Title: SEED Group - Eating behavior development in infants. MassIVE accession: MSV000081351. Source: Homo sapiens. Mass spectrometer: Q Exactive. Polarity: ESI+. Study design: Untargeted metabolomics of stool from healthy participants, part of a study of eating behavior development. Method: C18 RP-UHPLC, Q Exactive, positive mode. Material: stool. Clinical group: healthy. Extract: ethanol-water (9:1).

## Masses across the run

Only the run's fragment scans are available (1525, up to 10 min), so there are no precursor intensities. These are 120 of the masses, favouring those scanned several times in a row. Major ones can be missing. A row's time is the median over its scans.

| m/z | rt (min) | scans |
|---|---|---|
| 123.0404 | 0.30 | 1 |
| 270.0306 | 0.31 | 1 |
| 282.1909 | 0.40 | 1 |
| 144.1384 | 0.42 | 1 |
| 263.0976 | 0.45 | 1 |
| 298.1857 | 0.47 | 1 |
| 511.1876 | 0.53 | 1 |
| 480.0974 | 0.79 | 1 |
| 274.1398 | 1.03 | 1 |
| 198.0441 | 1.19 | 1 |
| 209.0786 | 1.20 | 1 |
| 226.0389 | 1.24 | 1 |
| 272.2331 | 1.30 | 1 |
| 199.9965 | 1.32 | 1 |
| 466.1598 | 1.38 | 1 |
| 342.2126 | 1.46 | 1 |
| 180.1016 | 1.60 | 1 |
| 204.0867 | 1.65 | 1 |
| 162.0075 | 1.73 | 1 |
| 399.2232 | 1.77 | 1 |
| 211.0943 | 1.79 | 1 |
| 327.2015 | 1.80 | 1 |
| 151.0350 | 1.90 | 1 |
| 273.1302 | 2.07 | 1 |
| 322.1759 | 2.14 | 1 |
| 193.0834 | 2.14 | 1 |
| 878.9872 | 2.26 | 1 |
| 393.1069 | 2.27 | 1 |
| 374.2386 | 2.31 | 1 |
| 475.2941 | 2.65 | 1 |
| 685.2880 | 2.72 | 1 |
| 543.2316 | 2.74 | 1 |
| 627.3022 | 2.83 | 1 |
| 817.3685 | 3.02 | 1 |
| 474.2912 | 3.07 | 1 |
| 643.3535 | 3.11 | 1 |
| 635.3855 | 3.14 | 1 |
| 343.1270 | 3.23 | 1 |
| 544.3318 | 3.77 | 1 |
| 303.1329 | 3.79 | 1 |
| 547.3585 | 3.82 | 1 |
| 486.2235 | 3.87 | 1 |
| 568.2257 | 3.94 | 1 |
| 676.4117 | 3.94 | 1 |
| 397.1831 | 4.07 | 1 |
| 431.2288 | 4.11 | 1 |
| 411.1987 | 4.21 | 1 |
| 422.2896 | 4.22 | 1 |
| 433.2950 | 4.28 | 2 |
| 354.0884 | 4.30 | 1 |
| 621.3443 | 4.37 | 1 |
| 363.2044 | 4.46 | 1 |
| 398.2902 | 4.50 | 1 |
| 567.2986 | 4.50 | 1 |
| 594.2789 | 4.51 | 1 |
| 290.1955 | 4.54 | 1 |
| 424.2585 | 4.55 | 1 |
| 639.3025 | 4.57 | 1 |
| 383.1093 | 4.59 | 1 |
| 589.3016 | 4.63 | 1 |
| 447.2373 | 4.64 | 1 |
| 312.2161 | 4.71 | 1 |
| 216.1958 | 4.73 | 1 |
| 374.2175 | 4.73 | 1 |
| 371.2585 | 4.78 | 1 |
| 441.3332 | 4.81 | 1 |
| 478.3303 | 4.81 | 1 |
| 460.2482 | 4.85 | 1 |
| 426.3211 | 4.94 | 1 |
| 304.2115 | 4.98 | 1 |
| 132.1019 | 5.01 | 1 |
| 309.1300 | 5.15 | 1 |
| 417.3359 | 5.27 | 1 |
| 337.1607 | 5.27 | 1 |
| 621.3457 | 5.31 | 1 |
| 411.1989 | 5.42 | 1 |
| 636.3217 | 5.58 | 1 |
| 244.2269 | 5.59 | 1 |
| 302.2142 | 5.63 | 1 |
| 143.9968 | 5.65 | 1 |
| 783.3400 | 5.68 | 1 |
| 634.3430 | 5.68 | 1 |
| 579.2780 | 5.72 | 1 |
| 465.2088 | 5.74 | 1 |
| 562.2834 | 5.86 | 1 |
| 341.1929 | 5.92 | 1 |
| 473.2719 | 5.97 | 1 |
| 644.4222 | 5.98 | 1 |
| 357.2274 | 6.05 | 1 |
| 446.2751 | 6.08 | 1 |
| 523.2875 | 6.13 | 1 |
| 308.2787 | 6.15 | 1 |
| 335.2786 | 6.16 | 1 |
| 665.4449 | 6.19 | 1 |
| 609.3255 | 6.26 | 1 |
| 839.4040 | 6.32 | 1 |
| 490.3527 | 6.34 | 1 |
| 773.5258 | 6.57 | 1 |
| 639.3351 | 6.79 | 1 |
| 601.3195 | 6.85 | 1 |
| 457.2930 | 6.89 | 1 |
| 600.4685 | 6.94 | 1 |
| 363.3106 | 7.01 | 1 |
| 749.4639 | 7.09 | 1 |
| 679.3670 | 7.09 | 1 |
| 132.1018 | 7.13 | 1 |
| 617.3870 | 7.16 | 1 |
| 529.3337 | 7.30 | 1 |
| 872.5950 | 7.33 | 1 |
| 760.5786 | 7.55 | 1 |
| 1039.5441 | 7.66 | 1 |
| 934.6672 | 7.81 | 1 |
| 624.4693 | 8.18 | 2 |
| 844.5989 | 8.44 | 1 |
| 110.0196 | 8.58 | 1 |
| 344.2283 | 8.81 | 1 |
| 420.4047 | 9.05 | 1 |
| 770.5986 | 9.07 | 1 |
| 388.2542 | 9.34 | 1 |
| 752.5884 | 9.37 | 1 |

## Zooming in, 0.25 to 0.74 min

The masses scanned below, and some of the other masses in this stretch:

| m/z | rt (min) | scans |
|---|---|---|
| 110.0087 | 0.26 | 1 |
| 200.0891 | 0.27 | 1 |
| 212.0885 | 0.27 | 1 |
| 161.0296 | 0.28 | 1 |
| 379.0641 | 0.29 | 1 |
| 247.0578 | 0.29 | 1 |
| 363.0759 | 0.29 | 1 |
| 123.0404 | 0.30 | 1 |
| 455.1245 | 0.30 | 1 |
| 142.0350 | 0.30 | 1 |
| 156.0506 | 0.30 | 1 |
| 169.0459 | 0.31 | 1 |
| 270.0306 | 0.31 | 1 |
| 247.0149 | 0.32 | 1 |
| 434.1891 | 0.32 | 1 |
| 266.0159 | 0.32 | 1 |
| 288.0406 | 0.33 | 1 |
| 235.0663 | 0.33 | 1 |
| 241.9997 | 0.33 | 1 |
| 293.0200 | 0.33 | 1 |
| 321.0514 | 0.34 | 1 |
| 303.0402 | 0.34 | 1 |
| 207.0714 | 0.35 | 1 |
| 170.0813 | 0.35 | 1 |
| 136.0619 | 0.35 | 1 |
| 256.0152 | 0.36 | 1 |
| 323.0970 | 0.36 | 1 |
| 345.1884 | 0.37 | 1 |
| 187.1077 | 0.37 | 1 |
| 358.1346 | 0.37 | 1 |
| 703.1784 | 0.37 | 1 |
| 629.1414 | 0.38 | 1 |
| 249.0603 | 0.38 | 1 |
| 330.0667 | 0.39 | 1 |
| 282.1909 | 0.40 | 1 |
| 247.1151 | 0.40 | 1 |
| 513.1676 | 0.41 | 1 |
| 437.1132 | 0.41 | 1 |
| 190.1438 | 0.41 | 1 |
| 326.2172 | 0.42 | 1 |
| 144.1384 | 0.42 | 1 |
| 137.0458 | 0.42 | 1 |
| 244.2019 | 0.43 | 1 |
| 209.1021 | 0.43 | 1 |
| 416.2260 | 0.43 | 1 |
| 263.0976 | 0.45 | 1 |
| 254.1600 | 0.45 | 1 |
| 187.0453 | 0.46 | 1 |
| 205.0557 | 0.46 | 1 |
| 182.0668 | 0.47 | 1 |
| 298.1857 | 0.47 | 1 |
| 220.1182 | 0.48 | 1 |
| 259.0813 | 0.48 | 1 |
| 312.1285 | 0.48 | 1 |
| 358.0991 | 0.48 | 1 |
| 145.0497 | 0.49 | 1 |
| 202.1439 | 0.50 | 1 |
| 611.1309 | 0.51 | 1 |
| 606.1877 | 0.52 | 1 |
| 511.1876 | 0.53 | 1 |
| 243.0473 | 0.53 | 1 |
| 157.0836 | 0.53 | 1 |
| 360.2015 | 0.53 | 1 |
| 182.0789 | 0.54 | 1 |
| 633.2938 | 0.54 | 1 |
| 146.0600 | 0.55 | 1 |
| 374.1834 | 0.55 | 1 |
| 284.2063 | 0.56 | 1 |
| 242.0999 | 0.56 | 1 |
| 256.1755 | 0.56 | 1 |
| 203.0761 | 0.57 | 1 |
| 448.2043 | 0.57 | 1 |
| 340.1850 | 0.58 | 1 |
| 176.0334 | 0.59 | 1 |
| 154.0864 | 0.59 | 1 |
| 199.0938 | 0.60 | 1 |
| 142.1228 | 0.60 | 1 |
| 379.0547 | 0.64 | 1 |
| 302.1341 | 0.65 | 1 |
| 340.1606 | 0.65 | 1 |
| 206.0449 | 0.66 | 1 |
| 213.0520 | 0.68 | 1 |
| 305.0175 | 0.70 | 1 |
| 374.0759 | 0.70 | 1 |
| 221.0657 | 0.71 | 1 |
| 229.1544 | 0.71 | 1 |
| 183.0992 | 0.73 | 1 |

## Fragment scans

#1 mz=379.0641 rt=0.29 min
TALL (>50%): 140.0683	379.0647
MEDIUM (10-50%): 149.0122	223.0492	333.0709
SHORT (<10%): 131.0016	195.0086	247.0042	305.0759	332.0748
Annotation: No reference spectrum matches. Tentative formulas, best first: C9H17N4NaO9P+ 0.10.

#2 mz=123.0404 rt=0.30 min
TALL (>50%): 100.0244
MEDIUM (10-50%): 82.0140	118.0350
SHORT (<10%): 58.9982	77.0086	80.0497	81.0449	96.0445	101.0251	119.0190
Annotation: Reads as magnesium adduct ion (MgC4H7N2O+).

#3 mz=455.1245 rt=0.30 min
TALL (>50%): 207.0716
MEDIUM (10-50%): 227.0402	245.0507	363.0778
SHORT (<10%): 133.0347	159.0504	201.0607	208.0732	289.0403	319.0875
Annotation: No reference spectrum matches. Tentative formulas, best first: C21H24N2NaO6S+ 0.19.

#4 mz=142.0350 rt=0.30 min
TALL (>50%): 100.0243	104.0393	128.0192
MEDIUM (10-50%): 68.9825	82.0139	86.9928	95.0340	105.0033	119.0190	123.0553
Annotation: Reads as magnesium adduct ion (MgC4H8NO3+).

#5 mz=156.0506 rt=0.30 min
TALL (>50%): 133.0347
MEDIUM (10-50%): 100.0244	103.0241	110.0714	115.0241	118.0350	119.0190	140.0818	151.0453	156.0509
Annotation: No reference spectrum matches. No formula scored well.

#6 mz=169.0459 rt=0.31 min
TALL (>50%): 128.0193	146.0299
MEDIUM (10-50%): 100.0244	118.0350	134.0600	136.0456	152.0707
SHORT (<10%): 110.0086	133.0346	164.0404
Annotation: Reads as magnesium adduct ion (MgC5H9N2O3+).

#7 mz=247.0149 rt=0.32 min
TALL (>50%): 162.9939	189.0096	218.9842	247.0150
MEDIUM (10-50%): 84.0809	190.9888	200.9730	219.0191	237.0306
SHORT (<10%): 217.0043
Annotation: Reads as calcium adduct ion (CaC10H9NO4+).

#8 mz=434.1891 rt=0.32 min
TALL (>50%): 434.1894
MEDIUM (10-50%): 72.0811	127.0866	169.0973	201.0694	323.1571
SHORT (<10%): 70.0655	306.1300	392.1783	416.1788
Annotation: C17H32N5O4S2+; most likely C17H31N5O4S2 as [M+H]+. No structure assigned. Likely class: Carboxylic acids and derivatives.
Peaks:
  70.0655: C4H8N+
  72.0811: C4H10N+
  127.0866: C6H11N2O+
  169.0973: C8H13N2O2+
  306.1300: C12H24N3O2S2+
  323.1571: C12H27N4O2S2+
  392.1783: C15H30N5O3S2+
  416.1788: C17H30N5O3S2+
  434.1894: C17H32N5O4S2+ (precursor)

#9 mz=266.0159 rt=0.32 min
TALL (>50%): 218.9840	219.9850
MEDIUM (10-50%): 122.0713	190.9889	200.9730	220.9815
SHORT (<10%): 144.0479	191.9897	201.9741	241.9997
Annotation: Reads as inorganic or metal-containing ion.

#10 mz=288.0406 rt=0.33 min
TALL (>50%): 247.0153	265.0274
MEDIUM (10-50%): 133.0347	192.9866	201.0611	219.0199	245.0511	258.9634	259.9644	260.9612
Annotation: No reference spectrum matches. No formula scored well.

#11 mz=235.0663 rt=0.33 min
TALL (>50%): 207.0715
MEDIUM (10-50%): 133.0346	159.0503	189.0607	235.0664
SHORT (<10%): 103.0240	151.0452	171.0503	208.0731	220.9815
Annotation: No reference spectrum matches. No formula scored well. Neutral losses: CO to 207.0715, CH2O2 to 189.0607.

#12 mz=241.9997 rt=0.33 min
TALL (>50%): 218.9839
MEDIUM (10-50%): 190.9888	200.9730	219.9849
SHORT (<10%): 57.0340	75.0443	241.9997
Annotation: Reads as inorganic or metal-containing ion.

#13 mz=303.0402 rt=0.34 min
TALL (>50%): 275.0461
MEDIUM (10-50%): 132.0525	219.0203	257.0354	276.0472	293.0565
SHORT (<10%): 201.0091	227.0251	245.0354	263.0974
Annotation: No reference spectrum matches. No formula scored well. Neutral losses: CO to 275.0461, CH2O2 to 257.0354.

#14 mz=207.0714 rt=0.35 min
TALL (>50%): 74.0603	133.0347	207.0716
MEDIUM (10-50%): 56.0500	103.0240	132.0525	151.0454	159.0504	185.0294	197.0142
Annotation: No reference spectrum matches. No formula scored well.

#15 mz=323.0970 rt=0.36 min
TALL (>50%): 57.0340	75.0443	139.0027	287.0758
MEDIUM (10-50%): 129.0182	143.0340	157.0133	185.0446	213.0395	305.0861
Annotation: The ion is C12H19O10+.
Peaks:
  57.0340: C3H5O+
  75.0443: C3H7O2+
  129.0182: C5H5O4+
  143.0340: C6H7O4+
  157.0133: C6H5O5+
  185.0446: C8H9O5+
  213.0395: C9H9O6+
  287.0758: C12H15O8+
  305.0861: C12H17O9+

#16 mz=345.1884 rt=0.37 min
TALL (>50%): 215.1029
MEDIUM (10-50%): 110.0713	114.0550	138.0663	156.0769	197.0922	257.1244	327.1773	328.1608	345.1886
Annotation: Level 4: C13H24N6O5 | [M+H]+.
Peaks:
  110.0713: C5H8N3+
  114.0550: C5H8NO2+
  138.0663: C6H8N3O+
  156.0769: C6H10N3O2+
  197.0922: C9H13N2O3+
  215.1029: C9H15N2O4+
  257.1244: C10H17N4O4+
  327.1773: C13H23N6O4+
  328.1608: C13H22N5O5+
  345.1886: C13H25N6O5+ (precursor)

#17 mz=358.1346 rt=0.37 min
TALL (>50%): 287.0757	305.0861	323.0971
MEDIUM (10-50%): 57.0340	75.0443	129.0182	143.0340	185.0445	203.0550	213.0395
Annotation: Tentatively O=C(CC(O)(CC(=O)OCC(O)CO)C(=O)O)OCC(O)CO (C12H20O11, [M+NH4]+).
Peaks:
  57.0340: C3H5O+
  75.0443: C3H7O2+
  129.0182: C5H5O4+
  143.0340: C6H7O4+
  185.0445: C8H9O5+
  213.0395: C9H9O6+
  287.0757: C12H15O8+
  305.0861: C12H17O9+
  323.0971: C12H19O10+
Chance of each structure for C12H20O11 [M+NH4]+:
  O=C(CC(O)(CC(=O)OCC(O)CO)C(=O)O)OCC(O)CO (0.52)
  O=C(O)CC(O)(CC(=O)OCC(O)CO)C(=O)OCC(O)CO (0.12)
  none of these (0.36)

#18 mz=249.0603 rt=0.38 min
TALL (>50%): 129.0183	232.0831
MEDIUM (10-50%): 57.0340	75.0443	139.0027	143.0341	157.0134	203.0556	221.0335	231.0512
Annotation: The ion is C9H13O8+.
Peaks:
  57.0340: C3H5O+
  75.0443: C3H7O2+
  129.0183: C5H5O4+
  143.0341: C6H7O4+
  157.0134: C6H5O5+
  203.0556: C8H11O6+

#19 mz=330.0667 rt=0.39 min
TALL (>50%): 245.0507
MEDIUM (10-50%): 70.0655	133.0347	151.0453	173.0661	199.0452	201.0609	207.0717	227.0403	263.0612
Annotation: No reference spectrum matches. No formula scored well. Low-mass fragments fit 70.0655 C4H8N+.

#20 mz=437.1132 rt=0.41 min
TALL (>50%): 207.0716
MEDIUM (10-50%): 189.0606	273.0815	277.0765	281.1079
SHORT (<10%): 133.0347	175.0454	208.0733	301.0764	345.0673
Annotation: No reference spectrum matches. Tentative formulas, best first: C18H21N4O7S+ 0.09.

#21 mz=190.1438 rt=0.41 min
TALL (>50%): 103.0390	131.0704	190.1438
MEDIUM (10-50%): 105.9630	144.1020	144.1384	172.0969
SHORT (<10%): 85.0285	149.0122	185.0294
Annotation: The ion is C9H20NO3+.
Peaks:
  85.0285: C4H5O2+
  103.0390: C4H7O3+
  131.0704: C6H11O3+
  144.1020: C7H14NO2+
  144.1384: C8H18NO+
  190.1438: C9H20NO3+ (precursor)
Chance of each structure for C9H20NO3 [M]+:
  [(2R)-4-ethoxy-2-hydroxy-4-oxobutyl]-trimethylazanium, CCOC(=O)CC(O)C[N+](C)(C)C (0.21)
  none of these (0.79)

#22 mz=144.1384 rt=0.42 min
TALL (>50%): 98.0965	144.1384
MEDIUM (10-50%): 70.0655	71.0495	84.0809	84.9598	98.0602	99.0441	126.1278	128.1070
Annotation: C8H18NO+; most likely C8H17NO as [M+H]+. No structure assigned.
Peaks:
  70.0655: C4H8N+
  71.0495: C4H7O+
  84.0809: C5H10N+
  98.0965: C6H12N+
  126.1278: C8H16N+
  128.1070: C7H14NO+
  144.1384: C8H18NO+ (precursor)

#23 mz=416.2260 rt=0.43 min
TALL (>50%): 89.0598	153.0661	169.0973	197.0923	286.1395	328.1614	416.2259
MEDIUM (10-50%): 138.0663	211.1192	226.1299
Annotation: Tentative composition C16H30N7O6+.
Peaks:
  89.0598: C4H9O2+
  138.0663: C6H8N3O+
  153.0661: C7H9N2O2+
  169.0973: C8H13N2O2+
  197.0923: C9H13N2O3+
  211.1192: C9H15N4O2+
  226.1299: C9H16N5O2+
  286.1395: C12H20N3O5+
  328.1614: C13H22N5O5+
  416.2259: C16H30N7O6+ (precursor)

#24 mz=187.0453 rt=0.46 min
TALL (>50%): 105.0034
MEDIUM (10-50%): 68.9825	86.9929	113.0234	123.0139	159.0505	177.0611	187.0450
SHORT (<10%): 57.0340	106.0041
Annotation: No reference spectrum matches. No formula scored well. Neutral losses: CO to 159.0505.

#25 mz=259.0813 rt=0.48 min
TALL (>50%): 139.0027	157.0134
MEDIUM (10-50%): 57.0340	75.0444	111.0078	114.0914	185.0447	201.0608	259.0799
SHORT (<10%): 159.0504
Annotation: The ion is C11H15O7+.
Peaks:
  57.0340: C3H5O+
  75.0444: C3H7O2+
  111.0078: C5H3O3+
  157.0134: C6H5O5+
  185.0447: C8H9O5+
  259.0799: C11H15O7+ (precursor)

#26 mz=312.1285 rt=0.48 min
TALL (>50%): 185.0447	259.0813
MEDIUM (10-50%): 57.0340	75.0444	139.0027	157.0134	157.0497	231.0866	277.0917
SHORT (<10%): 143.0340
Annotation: C11H22NO9+; most likely C11H18O9 as [M+NH4]+. No structure assigned. Likely class: Carboxylic acids and derivatives.
Peaks:
  57.0340: C3H5O+
  75.0444: C3H7O2+
  143.0340: C6H7O4+
  157.0134: C6H5O5+
  157.0497: C7H9O4+
  185.0447: C8H9O5+
  231.0866: C10H15O6+
  259.0813: C11H15O7+
  277.0917: C11H17O8+

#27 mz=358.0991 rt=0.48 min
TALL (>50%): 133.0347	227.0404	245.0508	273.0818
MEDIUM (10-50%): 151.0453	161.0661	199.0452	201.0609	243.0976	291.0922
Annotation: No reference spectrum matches. No formula scored well.

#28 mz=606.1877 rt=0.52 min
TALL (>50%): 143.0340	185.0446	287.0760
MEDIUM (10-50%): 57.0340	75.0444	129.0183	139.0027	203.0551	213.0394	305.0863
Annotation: C21H36NO19+; most likely C21H32O19 as [M+NH4]+. No structure assigned. Likely class: Carboxylic acids and derivatives.
Peaks:
  57.0340: C3H5O+
  75.0444: C3H7O2+
  129.0183: C5H5O4+
  143.0340: C6H7O4+
  185.0446: C8H9O5+
  203.0551: C8H11O6+
  213.0394: C9H9O6+
  287.0760: C12H15O8+
  305.0863: C12H17O9+
Chance of each structure for C21H32O19 [M+NH4]+:
  O=C(CC(O)(CC(=O)OCC(O)COC(=O)CC(O)(CC(=O)OCC(O)CO)C(=O)O)C(=O)O)OCC(O)CO (in silico) (0.17)
  O=C(O)CC(O)(CC(=O)OCC(O)COC(=O)CC(O)(CC(=O)OCC(O)CO)C(=O)O)C(=O)OCC(O)CO (in silico) (0.03)
  none of these (0.80)

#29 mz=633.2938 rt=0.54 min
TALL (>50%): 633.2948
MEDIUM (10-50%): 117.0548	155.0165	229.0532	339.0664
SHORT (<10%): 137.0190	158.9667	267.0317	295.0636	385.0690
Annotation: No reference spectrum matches. No formula scored well. Low-mass fragments fit 117.0548 C5H9O3+.

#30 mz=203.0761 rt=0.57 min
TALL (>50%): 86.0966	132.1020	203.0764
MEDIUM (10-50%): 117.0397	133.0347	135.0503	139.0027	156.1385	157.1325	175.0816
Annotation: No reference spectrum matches. No formula scored well. Neutral losses: CO to 175.0816. Low-mass fragments fit 132.1020 C6H14NO2+.

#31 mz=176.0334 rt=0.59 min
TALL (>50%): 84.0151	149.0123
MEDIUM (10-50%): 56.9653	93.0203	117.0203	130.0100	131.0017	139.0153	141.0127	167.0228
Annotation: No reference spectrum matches. No formula scored well.

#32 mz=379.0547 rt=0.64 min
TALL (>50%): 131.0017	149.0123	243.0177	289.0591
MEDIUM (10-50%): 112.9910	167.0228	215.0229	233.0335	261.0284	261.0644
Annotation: Reads as metal adduct ion.

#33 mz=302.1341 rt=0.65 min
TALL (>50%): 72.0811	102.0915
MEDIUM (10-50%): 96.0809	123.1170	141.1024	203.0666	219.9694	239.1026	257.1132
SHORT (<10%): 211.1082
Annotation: C12H20N3O6+; most likely C12H19N3O6 as [M+H]+. No structure assigned.
Peaks:
  72.0811: C4H10N+
  96.0809: C6H10N+
  102.0915: C5H12NO+
  123.1170: C9H15+
  141.1024: C7H13N2O+
  203.0666: C7H11N2O5+
  211.1082: C10H15N2O3+
  239.1026: C11H15N2O4+
  257.1132: C11H17N2O5+
Chance of each structure:
  C=C(NC(=O)C(N)C(C)C)C(=O)NC(CC(=O)O)C(=O)O as [M+H]+ (in silico) (0.07)
  Val-Ser-Asp, CC(C)C(N)C(=O)NC(CO)C(=O)NC(CC(=O)O)C(=O)O as [M+H-H2O]+ (0.06)
  none of these (0.87)

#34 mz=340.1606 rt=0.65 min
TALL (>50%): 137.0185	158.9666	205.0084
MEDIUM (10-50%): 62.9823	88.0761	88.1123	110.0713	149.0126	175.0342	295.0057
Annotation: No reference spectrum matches. No formula scored well. Low-mass fragments fit 110.0713 C5H8N3+, 88.1123 C5H14N+, 88.0761 C4H10NO+.

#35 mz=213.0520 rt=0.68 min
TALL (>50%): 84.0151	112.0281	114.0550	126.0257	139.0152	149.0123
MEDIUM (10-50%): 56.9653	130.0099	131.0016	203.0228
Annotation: Tentative composition C11H10NaO3+. Another ion of the same compound would help confirm this. Some main peaks are unassigned, so the spectrum may be mixed.

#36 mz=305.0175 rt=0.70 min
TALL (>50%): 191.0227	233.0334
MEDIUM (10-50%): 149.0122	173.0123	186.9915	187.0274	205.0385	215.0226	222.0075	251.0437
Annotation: Reads as metal adduct ion.

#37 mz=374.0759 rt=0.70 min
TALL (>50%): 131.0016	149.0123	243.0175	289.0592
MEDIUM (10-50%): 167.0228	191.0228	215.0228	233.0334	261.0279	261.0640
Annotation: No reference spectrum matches. No formula scored well.

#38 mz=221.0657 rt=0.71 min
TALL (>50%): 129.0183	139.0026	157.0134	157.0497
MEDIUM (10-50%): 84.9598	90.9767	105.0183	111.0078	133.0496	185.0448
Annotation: C8H13O7+; most likely C8H12O7 as [M+H]+. No structure assigned. Likely class: Carboxylic acids and derivatives.
Peaks:
  105.0183: C3H5O4+
  111.0078: C5H3O3+
  129.0183: C5H5O4+
  133.0496: C5H9O4+
  157.0134: C6H5O5+
  157.0497: C7H9O4+
  185.0448: C8H9O5+
Chance of each structure for C8H12O7 [M+H]+:
  2-(2-ethoxy-2-oxoethyl)-2-hydroxybutanedioic acid, CCOC(=O)CC(O)(CC(=O)O)C(=O)O (0.06)
  CCOC(=O)C1OC(=O)C(O)C(O)C1O (0.05)
  3-ethoxycarbonyl-2,3-dihydroxy-4-oxopentanoic acid, CCOC(=O)C(O)(C(C)=O)C(O)C(=O)O (0.04)
  3-ethoxycarbonyl-3-hydroxypentanedioic acid, CCOC(=O)C(O)(CC(=O)O)CC(=O)O (0.04)
  none of these (0.81)

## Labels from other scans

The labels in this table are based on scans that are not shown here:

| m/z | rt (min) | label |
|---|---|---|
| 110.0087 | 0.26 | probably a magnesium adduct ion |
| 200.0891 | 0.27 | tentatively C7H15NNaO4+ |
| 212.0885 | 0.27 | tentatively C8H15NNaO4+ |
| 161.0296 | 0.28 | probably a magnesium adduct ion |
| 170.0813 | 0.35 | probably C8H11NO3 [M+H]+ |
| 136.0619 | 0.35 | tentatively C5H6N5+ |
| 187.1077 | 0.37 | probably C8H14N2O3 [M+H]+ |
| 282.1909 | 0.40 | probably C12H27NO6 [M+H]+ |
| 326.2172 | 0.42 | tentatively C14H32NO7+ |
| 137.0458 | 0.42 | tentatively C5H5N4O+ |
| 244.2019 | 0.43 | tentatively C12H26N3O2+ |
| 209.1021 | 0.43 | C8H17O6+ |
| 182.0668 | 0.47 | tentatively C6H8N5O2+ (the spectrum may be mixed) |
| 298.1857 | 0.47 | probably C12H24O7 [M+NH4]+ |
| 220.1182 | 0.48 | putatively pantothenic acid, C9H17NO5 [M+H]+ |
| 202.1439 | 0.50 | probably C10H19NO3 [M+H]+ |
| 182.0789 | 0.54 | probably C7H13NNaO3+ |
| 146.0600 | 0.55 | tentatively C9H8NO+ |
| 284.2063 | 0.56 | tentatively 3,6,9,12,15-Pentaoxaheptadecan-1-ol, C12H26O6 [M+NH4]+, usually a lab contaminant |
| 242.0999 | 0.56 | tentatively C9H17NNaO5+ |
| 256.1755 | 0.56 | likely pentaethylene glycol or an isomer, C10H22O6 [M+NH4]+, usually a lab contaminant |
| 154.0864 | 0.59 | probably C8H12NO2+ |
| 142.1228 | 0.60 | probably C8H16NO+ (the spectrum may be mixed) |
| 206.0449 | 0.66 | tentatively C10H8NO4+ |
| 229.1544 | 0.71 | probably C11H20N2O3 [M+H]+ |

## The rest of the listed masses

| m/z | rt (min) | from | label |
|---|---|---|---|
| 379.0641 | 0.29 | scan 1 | not assigned |
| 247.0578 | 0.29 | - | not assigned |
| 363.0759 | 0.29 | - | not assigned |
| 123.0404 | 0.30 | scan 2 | probably a magnesium adduct ion |
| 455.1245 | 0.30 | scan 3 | not assigned |
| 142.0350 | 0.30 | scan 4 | probably a magnesium adduct ion |
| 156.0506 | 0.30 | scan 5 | not assigned |
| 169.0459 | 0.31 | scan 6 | probably a magnesium adduct ion |
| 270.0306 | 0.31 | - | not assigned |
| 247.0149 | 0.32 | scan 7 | probably a calcium adduct ion |
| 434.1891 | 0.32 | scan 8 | probably C17H31N5O4S2 [M+H]+ |
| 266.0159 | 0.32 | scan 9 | probably an inorganic or metal-containing ion |
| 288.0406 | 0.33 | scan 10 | not assigned |
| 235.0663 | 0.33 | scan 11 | not assigned |
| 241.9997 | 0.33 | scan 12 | probably an inorganic or metal-containing ion |
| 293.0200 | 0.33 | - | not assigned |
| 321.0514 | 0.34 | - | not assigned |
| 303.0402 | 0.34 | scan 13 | not assigned |
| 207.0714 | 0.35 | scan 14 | not assigned |
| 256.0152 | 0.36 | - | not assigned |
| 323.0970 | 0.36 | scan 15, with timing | probably [M+H-H2O]+ of the molecule that gives 358.1346 (tentatively O=C(CC(O)(CC(=O)OCC(O)CO)C(=O)O)OCC(O)CO) |
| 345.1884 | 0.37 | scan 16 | probably C13H24N6O5 [M+H]+ |
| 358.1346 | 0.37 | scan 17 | tentatively O=C(CC(O)(CC(=O)OCC(O)CO)C(=O)O)OCC(O)CO, C12H20O11 [M+NH4]+ |
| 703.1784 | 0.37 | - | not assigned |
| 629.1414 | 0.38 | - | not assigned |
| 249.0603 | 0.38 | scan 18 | C9H13O8+ |
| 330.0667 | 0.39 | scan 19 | not assigned |
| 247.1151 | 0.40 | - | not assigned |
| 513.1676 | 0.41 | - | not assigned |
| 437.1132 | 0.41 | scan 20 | not assigned |
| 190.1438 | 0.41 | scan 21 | C9H20NO3+ |
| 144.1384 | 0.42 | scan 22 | probably C8H17NO [M+H]+ |
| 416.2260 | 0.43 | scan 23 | tentatively C16H30N7O6+ |
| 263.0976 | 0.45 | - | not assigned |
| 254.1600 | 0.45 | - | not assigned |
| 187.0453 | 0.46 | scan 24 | not assigned |
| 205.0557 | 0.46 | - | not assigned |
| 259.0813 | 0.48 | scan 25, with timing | probably [M+H-2H2O]+ of the molecule that gives 312.1285 (C11H18O9) |
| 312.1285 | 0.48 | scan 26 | probably C11H18O9 [M+NH4]+ |
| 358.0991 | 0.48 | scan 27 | not assigned |
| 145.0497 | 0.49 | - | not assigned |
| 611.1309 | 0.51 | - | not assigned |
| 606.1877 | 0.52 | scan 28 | probably C21H32O19 [M+NH4]+ |
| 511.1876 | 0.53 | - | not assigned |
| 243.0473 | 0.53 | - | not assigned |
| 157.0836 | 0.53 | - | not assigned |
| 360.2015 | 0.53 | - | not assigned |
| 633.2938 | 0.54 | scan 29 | not assigned |
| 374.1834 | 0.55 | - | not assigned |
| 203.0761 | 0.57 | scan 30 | not assigned |
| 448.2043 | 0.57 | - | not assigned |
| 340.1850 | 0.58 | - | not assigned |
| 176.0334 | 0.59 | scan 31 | not assigned |
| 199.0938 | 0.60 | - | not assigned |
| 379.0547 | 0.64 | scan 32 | probably a metal adduct ion |
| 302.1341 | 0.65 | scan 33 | probably C12H19N3O6 [M+H]+ |
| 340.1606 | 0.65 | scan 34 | not assigned |
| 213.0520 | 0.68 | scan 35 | tentatively C11H10NaO3+ (the spectrum may be mixed) |
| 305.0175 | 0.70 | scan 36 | probably a metal adduct ion |
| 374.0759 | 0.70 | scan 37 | not assigned |
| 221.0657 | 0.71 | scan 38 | probably C8H12O7 [M+H]+ |
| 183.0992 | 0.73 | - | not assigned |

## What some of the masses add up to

- At 0.37 min, 2 masses probably come from one molecule, tentatively O=C(CC(O)(CC(=O)OCC(O)CO)C(=O)O)OCC(O)CO (C12H20O11): 358.1346 [M+NH4]+ and 323.0970 [M+H-H2O]+.
- At 0.48 min, 2 masses probably come from one molecule, C11H18O9: 312.1285 [M+NH4]+ and 259.0813 [M+H-2H2O]+.